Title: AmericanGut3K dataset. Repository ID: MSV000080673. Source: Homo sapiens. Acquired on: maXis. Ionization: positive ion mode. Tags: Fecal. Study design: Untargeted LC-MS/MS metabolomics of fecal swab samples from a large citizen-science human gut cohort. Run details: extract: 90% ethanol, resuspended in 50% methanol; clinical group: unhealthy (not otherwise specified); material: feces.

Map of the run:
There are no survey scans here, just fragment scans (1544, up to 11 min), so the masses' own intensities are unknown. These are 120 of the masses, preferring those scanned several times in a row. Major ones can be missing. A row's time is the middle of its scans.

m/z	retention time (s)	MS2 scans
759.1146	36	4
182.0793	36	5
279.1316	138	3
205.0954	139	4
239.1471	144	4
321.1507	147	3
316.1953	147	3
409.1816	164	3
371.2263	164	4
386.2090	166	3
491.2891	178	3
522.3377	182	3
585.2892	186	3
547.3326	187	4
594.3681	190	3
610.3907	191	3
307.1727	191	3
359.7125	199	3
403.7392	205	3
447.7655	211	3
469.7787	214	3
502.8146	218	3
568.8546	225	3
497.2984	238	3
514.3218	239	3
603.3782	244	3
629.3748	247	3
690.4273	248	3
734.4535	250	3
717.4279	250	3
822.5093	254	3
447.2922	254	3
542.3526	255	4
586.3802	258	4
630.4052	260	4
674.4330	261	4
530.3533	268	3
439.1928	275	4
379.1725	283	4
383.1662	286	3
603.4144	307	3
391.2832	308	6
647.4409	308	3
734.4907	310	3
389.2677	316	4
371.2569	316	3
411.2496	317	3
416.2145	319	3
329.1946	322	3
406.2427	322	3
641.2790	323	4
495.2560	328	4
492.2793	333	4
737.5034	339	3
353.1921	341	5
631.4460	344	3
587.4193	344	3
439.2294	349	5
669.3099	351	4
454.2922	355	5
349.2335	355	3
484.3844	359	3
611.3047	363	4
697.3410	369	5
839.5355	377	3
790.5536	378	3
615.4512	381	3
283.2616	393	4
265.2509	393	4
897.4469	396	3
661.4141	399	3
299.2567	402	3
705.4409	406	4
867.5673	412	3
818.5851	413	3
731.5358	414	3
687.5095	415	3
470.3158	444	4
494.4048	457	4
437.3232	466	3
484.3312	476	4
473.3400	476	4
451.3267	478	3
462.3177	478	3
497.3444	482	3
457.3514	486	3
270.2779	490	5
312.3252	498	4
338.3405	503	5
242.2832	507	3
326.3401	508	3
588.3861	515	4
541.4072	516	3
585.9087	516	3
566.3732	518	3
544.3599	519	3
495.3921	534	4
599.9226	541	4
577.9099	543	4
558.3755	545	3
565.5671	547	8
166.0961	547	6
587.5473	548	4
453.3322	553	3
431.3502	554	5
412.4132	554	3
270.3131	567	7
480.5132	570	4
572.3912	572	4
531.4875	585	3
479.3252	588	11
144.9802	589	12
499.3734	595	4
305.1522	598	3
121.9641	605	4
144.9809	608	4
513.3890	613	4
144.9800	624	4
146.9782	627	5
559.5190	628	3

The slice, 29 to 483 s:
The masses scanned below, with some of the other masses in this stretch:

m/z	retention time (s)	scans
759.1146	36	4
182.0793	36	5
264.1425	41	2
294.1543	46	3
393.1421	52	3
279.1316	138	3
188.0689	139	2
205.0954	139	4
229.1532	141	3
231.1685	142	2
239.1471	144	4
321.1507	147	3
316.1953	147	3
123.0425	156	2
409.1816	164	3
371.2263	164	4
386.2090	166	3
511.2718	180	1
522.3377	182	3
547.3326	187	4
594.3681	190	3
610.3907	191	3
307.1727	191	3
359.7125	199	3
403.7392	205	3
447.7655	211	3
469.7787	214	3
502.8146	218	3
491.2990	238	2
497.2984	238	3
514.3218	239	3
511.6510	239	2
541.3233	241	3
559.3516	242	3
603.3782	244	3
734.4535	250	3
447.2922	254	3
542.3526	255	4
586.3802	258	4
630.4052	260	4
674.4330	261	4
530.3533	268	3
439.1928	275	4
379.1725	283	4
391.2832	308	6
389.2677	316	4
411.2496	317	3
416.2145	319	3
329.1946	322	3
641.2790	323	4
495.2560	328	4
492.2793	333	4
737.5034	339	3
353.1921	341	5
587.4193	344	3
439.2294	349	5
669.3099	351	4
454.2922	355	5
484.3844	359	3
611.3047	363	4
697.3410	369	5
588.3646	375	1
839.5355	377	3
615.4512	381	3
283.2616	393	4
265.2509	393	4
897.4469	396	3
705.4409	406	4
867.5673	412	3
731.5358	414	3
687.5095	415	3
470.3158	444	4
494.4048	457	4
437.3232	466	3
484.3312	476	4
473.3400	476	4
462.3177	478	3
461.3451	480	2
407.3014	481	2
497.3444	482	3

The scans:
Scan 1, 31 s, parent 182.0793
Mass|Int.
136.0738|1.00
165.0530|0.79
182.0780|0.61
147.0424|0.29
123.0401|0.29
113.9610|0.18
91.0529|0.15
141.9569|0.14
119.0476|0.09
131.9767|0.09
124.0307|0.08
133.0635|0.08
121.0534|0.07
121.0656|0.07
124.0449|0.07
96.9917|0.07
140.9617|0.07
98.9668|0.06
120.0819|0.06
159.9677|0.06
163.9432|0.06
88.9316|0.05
Ion formula probably C7H13NNaO3+. This scan alone may not settle the call.

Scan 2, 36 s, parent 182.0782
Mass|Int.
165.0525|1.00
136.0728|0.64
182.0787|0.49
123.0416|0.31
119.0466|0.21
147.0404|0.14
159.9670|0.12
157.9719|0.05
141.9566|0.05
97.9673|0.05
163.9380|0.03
Ion formula probably C7H13NNaO3+. This scan alone may not settle the call.

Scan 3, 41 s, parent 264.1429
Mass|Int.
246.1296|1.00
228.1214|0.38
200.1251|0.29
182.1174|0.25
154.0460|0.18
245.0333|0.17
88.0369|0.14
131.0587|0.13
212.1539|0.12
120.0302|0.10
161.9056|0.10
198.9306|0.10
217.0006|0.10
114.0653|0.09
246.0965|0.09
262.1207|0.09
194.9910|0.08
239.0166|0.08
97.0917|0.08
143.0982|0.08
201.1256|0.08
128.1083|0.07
Ion formula probably C11H22NO6+.
Fragment ions:
200.1251 C10H18NO3+ (CH2O2 + H2O lost)
228.1214 C11H18NO4+ (2 H2O lost)
246.1296 C11H20NO5+ (H2O lost)

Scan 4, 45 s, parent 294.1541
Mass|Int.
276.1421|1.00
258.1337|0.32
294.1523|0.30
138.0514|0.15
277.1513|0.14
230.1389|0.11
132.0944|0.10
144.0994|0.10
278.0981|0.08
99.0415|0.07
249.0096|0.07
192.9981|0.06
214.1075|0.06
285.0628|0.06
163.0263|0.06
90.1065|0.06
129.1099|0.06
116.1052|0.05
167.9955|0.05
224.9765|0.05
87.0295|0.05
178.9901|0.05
Ion formula probably C12H24NO7+. This scan alone may not settle the call.
Fragment ions:
116.1052 C6H14NO+ (C6H10O6 lost)
276.1421 C12H22NO6+ (H2O lost)
294.1523 precursor

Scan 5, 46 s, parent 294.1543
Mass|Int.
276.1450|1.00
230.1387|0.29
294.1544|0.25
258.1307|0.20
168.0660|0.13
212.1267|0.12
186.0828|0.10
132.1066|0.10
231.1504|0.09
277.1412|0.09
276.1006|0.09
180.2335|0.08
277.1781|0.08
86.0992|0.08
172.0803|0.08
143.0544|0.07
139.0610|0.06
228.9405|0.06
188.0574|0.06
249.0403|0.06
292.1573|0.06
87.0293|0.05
Likely formula C12H23NO7 ([M+H]+, ion C12H24NO7+).

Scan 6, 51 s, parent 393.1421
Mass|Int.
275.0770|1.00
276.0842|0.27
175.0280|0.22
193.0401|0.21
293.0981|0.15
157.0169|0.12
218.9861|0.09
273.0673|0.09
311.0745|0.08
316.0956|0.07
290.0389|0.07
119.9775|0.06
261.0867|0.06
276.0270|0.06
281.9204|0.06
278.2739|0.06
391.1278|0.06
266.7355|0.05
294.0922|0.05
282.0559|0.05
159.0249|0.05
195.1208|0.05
Ion formula probably C20H22N2NaO5+.
Fragment ions:
159.0249 C4H8NaO5+
276.0842 C14H14NO5+ (C6H8NNa lost)
290.0389 C15H9NNaO4+ (C5H13NO lost)
293.0981 C16H16NNaO3+•
316.0956 C20H14NO3+
Chance of each structure for C20H22N2O5 [M+Na]+:
CCOC(=O)C(=CNc1c[nH]c(C)c1C(=O)c1ccccc1)C(=O)OCC 0.31
not listed 0.69

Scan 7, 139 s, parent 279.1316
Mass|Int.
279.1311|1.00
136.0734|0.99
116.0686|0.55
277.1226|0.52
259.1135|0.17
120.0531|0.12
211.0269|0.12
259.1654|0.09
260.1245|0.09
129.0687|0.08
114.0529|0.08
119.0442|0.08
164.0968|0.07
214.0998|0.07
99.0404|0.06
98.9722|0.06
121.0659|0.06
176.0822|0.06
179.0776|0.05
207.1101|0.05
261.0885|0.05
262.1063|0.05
Fragments with one fitting formula: 129.0687 C10H9+, 116.0686 C5H10NO2+.

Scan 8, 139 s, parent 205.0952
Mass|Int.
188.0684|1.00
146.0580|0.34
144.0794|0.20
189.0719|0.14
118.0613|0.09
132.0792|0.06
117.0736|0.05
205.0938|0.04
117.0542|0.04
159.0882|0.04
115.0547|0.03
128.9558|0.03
Fragments with one fitting formula: 144.0794 C10H10N+, 132.0792 C9H10N+.

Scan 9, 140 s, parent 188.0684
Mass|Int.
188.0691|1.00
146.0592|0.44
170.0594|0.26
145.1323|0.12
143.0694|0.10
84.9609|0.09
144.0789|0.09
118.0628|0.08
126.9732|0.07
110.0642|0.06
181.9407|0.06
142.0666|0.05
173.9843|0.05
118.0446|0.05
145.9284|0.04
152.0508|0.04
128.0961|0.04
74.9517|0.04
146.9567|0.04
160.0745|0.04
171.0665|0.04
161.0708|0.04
Fragments with one fitting formula: 144.0789 C10H10N+, 143.0694 C7H11O3+.

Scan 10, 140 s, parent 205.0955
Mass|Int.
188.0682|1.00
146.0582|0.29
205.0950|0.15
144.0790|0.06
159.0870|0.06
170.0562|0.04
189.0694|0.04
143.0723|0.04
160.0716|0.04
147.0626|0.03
Likely Tryptophan, NC(Cc1c[nH]c2ccccc12)C(=O)O (C11H12N2O2, [M+H]+). Likely class: Indoles and derivatives. This scan alone may not settle the call.
Fragment ions:
144.0790 C10H10N+ (CH3NO2 lost)
146.0582 C9H8NO+ (C2H5NO lost)
188.0682 C11H10NO2+ (NH3 lost)
205.0950 precursor
Chance of each structure for C11H12N2O2 [M+H]+:
Tryptophan, NC(Cc1c[nH]c2ccccc12)C(=O)O 0.86
not listed 0.14

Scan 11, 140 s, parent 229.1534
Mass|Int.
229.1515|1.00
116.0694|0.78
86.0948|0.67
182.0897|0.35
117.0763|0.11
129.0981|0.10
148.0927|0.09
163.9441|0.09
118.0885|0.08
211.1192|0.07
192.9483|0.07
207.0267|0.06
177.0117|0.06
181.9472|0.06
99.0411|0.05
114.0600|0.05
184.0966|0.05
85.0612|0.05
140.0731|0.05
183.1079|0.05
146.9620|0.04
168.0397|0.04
Likely formula C11H20N2O3 ([M+H]+, ion C11H21N2O3+). Likely class: Carboxylic acids and derivatives. This scan alone may not settle the call.
Fragment ions:
86.0948 C5H12N+ (C6H9NO3 lost)
116.0694 C5H10NO2+ (C6H11NO lost)
229.1515 precursor
Chance of each structure for C11H20N2O3 [M+H]+:
H-Ile-Pro-OH, CCC(C)C(N)C(=O)N1CCCC1C(=O)O 0.06
Leucylproline, CC(C)CC(N)C(=O)N1CCCC1C(=O)O 0.05
not listed 0.89

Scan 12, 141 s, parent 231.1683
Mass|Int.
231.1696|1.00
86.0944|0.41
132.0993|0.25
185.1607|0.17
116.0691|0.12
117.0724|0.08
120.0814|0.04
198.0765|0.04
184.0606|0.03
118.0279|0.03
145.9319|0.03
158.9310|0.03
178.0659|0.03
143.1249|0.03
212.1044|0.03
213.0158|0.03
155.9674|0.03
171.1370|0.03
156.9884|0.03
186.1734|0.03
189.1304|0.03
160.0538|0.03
Neutral losses: CH2O2 to 185.1607. Fragments with one fitting formula: 171.1370 C10H19O2+, 116.0691 C5H10NO2+.

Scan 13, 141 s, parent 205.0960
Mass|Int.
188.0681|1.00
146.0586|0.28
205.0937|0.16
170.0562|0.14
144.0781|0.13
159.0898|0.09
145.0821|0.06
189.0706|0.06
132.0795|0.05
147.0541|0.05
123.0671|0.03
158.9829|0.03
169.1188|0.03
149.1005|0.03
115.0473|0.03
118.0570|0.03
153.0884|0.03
Likely Tryptophan, NC(Cc1c[nH]c2ccccc12)C(=O)O (C11H12N2O2, [M+H]+). This scan alone may not settle the call.
Fragment ions:
132.0795 C9H10N+ from *Cc1c[nH]c2ccccc12
146.0586 C9H8NO+ (C2H5NO lost)
147.0541 C8H7N2O+ (C3H6O lost)
159.0898 C10H11N2+ tryptophan immonium
188.0681 C11H10NO2+ (NH3 lost)
205.0937 precursor
Chance of each structure for C11H12N2O2 [M+H]+:
Tryptophan, NC(Cc1c[nH]c2ccccc12)C(=O)O 0.86
not listed 0.14

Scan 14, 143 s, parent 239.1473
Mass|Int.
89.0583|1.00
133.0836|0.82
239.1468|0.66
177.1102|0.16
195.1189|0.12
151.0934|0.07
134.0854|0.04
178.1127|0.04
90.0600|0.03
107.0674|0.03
[M+H]+ of C10H22O6; probably pentaethylene glycol, OCCOCCOCCOCCOCCO or a near isomer. Likely class: Organooxygen compounds.
Fragment ions:
89.0583 C4H9O2+ (C6H14O4 lost)
239.1468 precursor
Chance of each structure for C10H22O6 [M+H]+:
pentaethylene glycol, OCCOCCOCCOCCOCCO 0.45
not listed 0.55

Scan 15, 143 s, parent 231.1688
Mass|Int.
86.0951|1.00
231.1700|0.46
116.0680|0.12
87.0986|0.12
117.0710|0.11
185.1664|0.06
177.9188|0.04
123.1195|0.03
Likely formula C11H22N2O3 ([M+H]+, ion C11H23N2O3+). This scan alone may not settle the call.
Fragment ions:
86.0951 C5H12N+ (C6H11NO3 lost)
231.1700 precursor
Chance of each structure for C11H22N2O3 [M+H]+:
Valylleucine, CC(C)CC(NC(=O)C(N)C(C)C)C(=O)O 0.06
ValylIsoleucine, CCC(C)C(NC(=O)C(N)C(C)C)C(=O)O 0.05
Leucylvaline, CC(C)CC(N)C(=O)NC(C(=O)O)C(C)C 0.04
CCCCNCC(=O)NC(C(=O)O)C(C)C 0.03
not listed 0.82

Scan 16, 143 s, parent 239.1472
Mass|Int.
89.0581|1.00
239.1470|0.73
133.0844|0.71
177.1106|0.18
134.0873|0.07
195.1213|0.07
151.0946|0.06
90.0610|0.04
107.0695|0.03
[M+H]+ of C10H22O6; probably pentaethylene glycol, OCCOCCOCCOCCOCCO or a near isomer.
Fragment ions:
89.0581 C4H9O2+ (C6H14O4 lost)
151.0946 C6H15O4+ (C4H8O2 lost)
195.1213 C8H19O5+ (C2H4O lost)
239.1470 precursor
Chance of each structure for C10H22O6 [M+H]+:
pentaethylene glycol, OCCOCCOCCOCCOCCO 0.45
not listed 0.55

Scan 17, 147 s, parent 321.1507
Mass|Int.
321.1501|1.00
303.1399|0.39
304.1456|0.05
Ranked ion formulas (unconfirmed): C18H25O3S+ 0.15.

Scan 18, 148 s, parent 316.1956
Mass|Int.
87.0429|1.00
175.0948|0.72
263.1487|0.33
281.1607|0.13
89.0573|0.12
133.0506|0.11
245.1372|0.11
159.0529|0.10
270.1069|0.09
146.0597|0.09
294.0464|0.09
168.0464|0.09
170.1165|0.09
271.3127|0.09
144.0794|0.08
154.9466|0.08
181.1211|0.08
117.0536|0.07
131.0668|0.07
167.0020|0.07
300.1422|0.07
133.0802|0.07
Fragments with one fitting formula: 87.0429 C4H7O2+.

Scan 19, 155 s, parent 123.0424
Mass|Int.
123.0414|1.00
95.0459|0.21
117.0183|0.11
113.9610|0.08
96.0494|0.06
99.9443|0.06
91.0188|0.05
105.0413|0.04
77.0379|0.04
Neutral losses: CO to 95.0459. Fragments with one fitting formula: 77.0379 C6H5+.

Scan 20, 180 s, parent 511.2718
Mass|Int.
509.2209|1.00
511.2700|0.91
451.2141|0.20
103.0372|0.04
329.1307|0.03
Ion formula probably C21H44NaO12+. Another ion of the same compound would help confirm this.

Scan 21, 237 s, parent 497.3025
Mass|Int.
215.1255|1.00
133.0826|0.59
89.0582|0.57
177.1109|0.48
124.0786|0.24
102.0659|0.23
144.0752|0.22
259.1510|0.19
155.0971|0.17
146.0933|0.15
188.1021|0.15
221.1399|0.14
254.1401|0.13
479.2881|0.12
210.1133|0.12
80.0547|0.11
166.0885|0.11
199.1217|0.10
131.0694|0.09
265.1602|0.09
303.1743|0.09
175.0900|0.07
Neutral losses: H2O to 479.2881. Fragments with one fitting formula: 131.0694 C6H11O3+, 89.0582 C4H9O2+. Commonly read as 89.0582 (polyethylene glycol unit), though other structures fit.

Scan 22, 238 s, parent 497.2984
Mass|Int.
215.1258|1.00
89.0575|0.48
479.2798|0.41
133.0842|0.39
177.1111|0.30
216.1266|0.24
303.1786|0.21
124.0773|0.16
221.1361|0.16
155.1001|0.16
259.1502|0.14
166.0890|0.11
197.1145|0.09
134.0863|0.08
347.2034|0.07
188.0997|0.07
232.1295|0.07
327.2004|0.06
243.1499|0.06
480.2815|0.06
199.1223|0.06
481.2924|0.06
Ion formula probably C23H45O11+. This scan alone may not settle the call.
Fragment ions:
197.1145 C11H17O3+
215.1258 C11H19O4+
221.1361 C10H21O5+
259.1502 C13H23O5+
303.1786 C15H27O6+ (C8H18O5 lost)
347.2034 C17H31O7+ (C6H14O4 lost)
479.2798 C23H43O10+ (H2O lost)
Chance of each structure for C23H44O11 [M+H]+:
O=C(O)CCCCCCCC(=O)OCCOCCOCCOCCOCCOCCOCCO (in silico) 0.11
not listed 0.89

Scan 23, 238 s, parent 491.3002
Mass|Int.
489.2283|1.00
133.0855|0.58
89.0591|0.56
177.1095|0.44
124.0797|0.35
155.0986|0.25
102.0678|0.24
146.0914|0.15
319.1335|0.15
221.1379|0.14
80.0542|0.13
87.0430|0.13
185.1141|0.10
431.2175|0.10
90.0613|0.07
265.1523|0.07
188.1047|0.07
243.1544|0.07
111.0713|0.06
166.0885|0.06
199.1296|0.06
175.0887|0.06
Ion formula probably C28H43O7+. This scan alone may not settle the call. Some main peaks are unassigned, so the spectrum may be mixed.

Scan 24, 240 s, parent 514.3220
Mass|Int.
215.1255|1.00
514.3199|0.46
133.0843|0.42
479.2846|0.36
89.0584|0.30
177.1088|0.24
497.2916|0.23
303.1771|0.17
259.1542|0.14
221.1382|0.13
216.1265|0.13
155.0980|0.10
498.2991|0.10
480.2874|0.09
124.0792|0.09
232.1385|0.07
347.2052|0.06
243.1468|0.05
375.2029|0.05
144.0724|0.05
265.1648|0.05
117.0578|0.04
Likely formula C23H44O11 ([M+NH4]+, ion C23H48NO11+).
Fragment ions:
89.0584 C4H9O2+
215.1255 C11H19O4+
221.1382 C13H19NO2+•
259.1542 C16H21NO2+•
497.2916 C23H45O11+ (NH3 lost)
514.3199 precursor
Chance of each structure for C23H44O11 [M+NH4]+:
O=C(O)CCCCCCCC(=O)OCCOCCOCCOCCOCCOCCOCCO (in silico) 0.18
not listed 0.82

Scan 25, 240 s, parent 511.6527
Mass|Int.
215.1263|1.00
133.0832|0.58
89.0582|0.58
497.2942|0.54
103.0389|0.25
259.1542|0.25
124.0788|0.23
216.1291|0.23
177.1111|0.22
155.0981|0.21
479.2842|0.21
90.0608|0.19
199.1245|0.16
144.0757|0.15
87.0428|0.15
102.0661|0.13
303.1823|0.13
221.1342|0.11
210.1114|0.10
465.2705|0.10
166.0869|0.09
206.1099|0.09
Fragments with one fitting formula: 103.0389 C4H7O3+, 89.0582 C4H9O2+, 87.0428 C4H7O2+. Commonly read as 89.0582 (polyethylene glycol unit), though other structures fit.

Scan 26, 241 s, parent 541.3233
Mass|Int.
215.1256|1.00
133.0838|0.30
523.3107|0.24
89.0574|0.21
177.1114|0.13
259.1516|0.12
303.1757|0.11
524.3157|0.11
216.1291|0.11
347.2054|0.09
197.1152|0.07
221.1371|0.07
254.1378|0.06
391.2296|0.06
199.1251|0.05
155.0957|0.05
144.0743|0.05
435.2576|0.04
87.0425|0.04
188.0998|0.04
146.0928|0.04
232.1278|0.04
Ion formula probably C25H49O12+.
Fragment ions:
87.0425 C4H7O2+
197.1152 C11H17O3+
215.1256 C11H19O4+
221.1371 C10H21O5+
259.1516 C13H23O5+
303.1757 C15H27O6+
391.2296 C19H35O8+ (C6H14O4 lost)
Chance of each structure for C25H48O12 [M+H]+:
O=C(O)CCCCCCCC(=O)OCCOCCOCCOCCOCCOCCOCCOCCO (in silico) 0.17
not listed 0.83

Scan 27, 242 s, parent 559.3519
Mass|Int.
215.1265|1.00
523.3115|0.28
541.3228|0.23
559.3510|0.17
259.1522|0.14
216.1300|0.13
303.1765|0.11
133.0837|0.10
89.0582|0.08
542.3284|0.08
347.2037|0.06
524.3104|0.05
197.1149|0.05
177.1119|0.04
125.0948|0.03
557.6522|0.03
Ranked ion formulas (unconfirmed): C28H52N2O7P+ 0.40. Fragments with one fitting formula: 89.0582 C4H9O2+.

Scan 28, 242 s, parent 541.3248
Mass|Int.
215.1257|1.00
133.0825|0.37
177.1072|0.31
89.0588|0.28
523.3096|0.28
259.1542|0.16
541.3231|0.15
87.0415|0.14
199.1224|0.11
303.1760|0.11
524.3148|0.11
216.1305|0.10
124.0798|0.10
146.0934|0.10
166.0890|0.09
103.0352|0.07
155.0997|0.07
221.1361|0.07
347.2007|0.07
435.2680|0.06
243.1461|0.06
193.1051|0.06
Ion formula probably C25H49O12+. This scan alone may not settle the call.

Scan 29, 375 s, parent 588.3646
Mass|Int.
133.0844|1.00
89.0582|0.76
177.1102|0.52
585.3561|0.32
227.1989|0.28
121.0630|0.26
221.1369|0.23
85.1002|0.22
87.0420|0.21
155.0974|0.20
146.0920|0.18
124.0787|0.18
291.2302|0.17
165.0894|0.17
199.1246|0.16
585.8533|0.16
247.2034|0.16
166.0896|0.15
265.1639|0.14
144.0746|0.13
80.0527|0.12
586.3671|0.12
Fragments with one fitting formula: 144.0746 C5H10N3O2+, 89.0582 C4H9O2+, 85.1002 C6H13+. Commonly read as 89.0582 (polyethylene glycol unit), though other structures fit.

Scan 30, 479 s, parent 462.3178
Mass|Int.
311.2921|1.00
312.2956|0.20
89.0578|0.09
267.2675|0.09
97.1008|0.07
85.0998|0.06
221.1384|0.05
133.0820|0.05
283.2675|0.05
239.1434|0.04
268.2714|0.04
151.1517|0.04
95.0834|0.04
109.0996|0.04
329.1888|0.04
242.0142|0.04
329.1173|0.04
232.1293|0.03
Ion formula probably C27H44NO5+. This scan alone may not settle the call.
Fragment ions:
85.0998 C6H13+
97.1008 C7H13+
311.2921 C20H39O2+ (C7H5NO3 lost)
Chance of each structure for C27H40O5 [M+NH4]+:
Nummularogenin, CC1CCC2(OC1)OC1CC3C4CCC5CC(O)C(=O)CC5(C)C4CC(=O)C3(C)C1C2C 0.10
CC1CCC2(OC1)OC1CC3C4CCC5CC(O)CCC5(C)C4C(=O)C(=O)C3(C)C1C2C 0.07
CC1COC2(OC3CC4C5CCC6CC(O)CCC6(C)C5CC(=O)C4(C)C3C2C)C(=O)C1 0.06
Kammogenin, CC1CCC2(OC1)OC1CC3C4CC=C5CC(O)C(O)CC5(C)C4CC(=O)C3(C)C1C2C 0.05
CC1CCC2(OC1)OC1CC3C4CCC5=CC(O)C(O)CC5(C)C4CC(=O)C3(C)C1C2C 0.03
not listed 0.69

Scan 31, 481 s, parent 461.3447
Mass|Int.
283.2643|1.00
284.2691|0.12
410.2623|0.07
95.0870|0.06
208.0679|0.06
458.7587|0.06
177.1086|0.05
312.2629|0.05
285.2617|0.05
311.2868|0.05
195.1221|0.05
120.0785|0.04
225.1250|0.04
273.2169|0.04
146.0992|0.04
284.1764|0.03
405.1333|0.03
Ion formula probably C25H49O7+. This scan alone may not settle the call.

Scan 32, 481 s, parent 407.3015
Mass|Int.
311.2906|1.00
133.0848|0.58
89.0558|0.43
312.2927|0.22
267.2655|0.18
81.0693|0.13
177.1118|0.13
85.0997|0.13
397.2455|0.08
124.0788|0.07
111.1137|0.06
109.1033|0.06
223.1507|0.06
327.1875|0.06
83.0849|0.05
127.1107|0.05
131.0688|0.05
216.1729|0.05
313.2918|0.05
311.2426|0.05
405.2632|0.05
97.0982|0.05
Ion formula probably C21H43O7+. This scan alone may not settle the call.
Fragment ions:
81.0693 C6H9+
83.0849 C6H11+
85.0997 C6H13+
127.1107 C8H15O+
131.0688 C6H11O3+
223.1507 C10H23O5+ (C11H20O2 lost)
267.2655 C18H35O+ (C3H8O6 lost)
311.2906 C20H39O2+ (CH4O5 lost)

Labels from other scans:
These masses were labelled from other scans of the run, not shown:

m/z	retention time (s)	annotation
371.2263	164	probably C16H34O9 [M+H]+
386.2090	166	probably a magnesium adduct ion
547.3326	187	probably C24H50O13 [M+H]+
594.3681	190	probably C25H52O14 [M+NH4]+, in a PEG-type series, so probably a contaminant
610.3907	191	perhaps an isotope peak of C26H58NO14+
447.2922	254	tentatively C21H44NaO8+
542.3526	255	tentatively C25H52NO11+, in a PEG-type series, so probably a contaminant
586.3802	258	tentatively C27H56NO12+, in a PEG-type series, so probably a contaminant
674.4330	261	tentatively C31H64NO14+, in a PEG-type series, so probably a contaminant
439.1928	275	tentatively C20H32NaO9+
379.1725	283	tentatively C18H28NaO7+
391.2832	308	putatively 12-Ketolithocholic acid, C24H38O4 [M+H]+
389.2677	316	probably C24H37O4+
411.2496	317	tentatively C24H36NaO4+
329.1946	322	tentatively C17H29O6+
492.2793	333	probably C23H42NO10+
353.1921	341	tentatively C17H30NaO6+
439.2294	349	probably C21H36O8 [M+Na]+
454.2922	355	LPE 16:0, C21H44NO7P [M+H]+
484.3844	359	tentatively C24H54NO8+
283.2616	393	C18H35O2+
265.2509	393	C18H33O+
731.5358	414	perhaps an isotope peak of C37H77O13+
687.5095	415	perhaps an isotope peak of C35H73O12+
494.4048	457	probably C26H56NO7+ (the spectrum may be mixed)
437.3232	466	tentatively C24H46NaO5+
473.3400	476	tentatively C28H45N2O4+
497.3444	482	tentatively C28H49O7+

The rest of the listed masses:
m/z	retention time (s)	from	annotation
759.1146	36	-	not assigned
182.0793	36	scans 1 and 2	tentatively C7H13NNaO3+
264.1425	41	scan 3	tentatively C11H22NO6+
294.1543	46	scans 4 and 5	probably C12H23NO7 [M+H]+
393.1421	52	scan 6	tentatively C20H22N2NaO5+
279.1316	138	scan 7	not assigned
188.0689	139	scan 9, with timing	probably [M+H-NH3]+ of the molecule that gives 205.0954 (likely Tryptophan)
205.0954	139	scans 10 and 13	likely Tryptophan, C11H12N2O2 [M+H]+
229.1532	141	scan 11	probably C11H20N2O3 [M+H]+
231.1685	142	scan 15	probably C11H22N2O3 [M+H]+
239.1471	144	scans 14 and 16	likely pentaethylene glycol or an isomer, C10H22O6 [M+H]+, usually a lab contaminant
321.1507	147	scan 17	not assigned
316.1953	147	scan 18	not assigned
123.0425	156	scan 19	not assigned
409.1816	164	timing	probably [M+K]+ of the molecule that gives 371.2263 (C16H34O9)
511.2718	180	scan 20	tentatively C21H44NaO12+, in a PEG-type series, so probably a contaminant
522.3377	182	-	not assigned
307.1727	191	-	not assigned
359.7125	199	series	probably an ethoxylated polymer, in a series with steps of C2H4O
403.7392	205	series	probably an ethoxylated polymer, in a series with steps of C2H4O
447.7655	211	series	probably an ethoxylated polymer, in a series with steps of C2H4O
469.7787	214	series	probably an ethoxylated polymer, in a series with steps of C2H4O
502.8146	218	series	probably an ethoxylated polymer, in a series with steps of C2H4O
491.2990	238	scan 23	tentatively C28H43O7+ (the spectrum may be mixed), in a PEG-type series, so probably a contaminant
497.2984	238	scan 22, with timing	probably [M+H]+ of the molecule that gives 514.3218 (C23H44O11)
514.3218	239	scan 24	probably C23H44O11 [M+NH4]+
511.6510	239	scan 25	not assigned
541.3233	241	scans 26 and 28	tentatively C25H49O12+, in a PEG-type series, so probably a contaminant
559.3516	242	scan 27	not assigned
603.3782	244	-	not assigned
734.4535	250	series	probably an ethoxylated polymer, in a series with steps of C2H4O
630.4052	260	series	probably an ethoxylated polymer, in a series with steps of C2H4O
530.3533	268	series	probably an ethoxylated polymer, in a series with steps of C2H4O
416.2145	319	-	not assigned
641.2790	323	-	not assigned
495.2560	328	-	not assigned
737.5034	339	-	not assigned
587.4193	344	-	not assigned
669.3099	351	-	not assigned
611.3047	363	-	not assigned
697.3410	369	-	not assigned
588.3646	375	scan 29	not assigned
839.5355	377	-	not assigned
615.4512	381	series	probably an ethoxylated polymer, in a series with steps of C2H4O
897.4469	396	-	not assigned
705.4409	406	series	probably an ethoxylated polymer, in a series with steps of C2H4O
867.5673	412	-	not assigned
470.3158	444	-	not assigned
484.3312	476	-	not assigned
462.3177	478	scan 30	tentatively C27H44NO5+
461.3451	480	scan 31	tentatively C25H49O7+
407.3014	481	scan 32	tentatively C21H43O7+, in a PEG-type series, so probably a contaminant

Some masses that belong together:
- At 139 s, 2 masses probably come from one molecule, likely Tryptophan (C11H12N2O2): 205.0954 [M+H]+ and 188.0689 [M+H-NH3]+.
- At 164 s, 2 masses probably come from one molecule, C16H34O9: 371.2263 [M+H]+ and 409.1816 [M+K]+.
- At 239 s, 2 masses probably come from one molecule, C23H44O11: 514.3218 [M+NH4]+ and 497.2984 [M+H]+.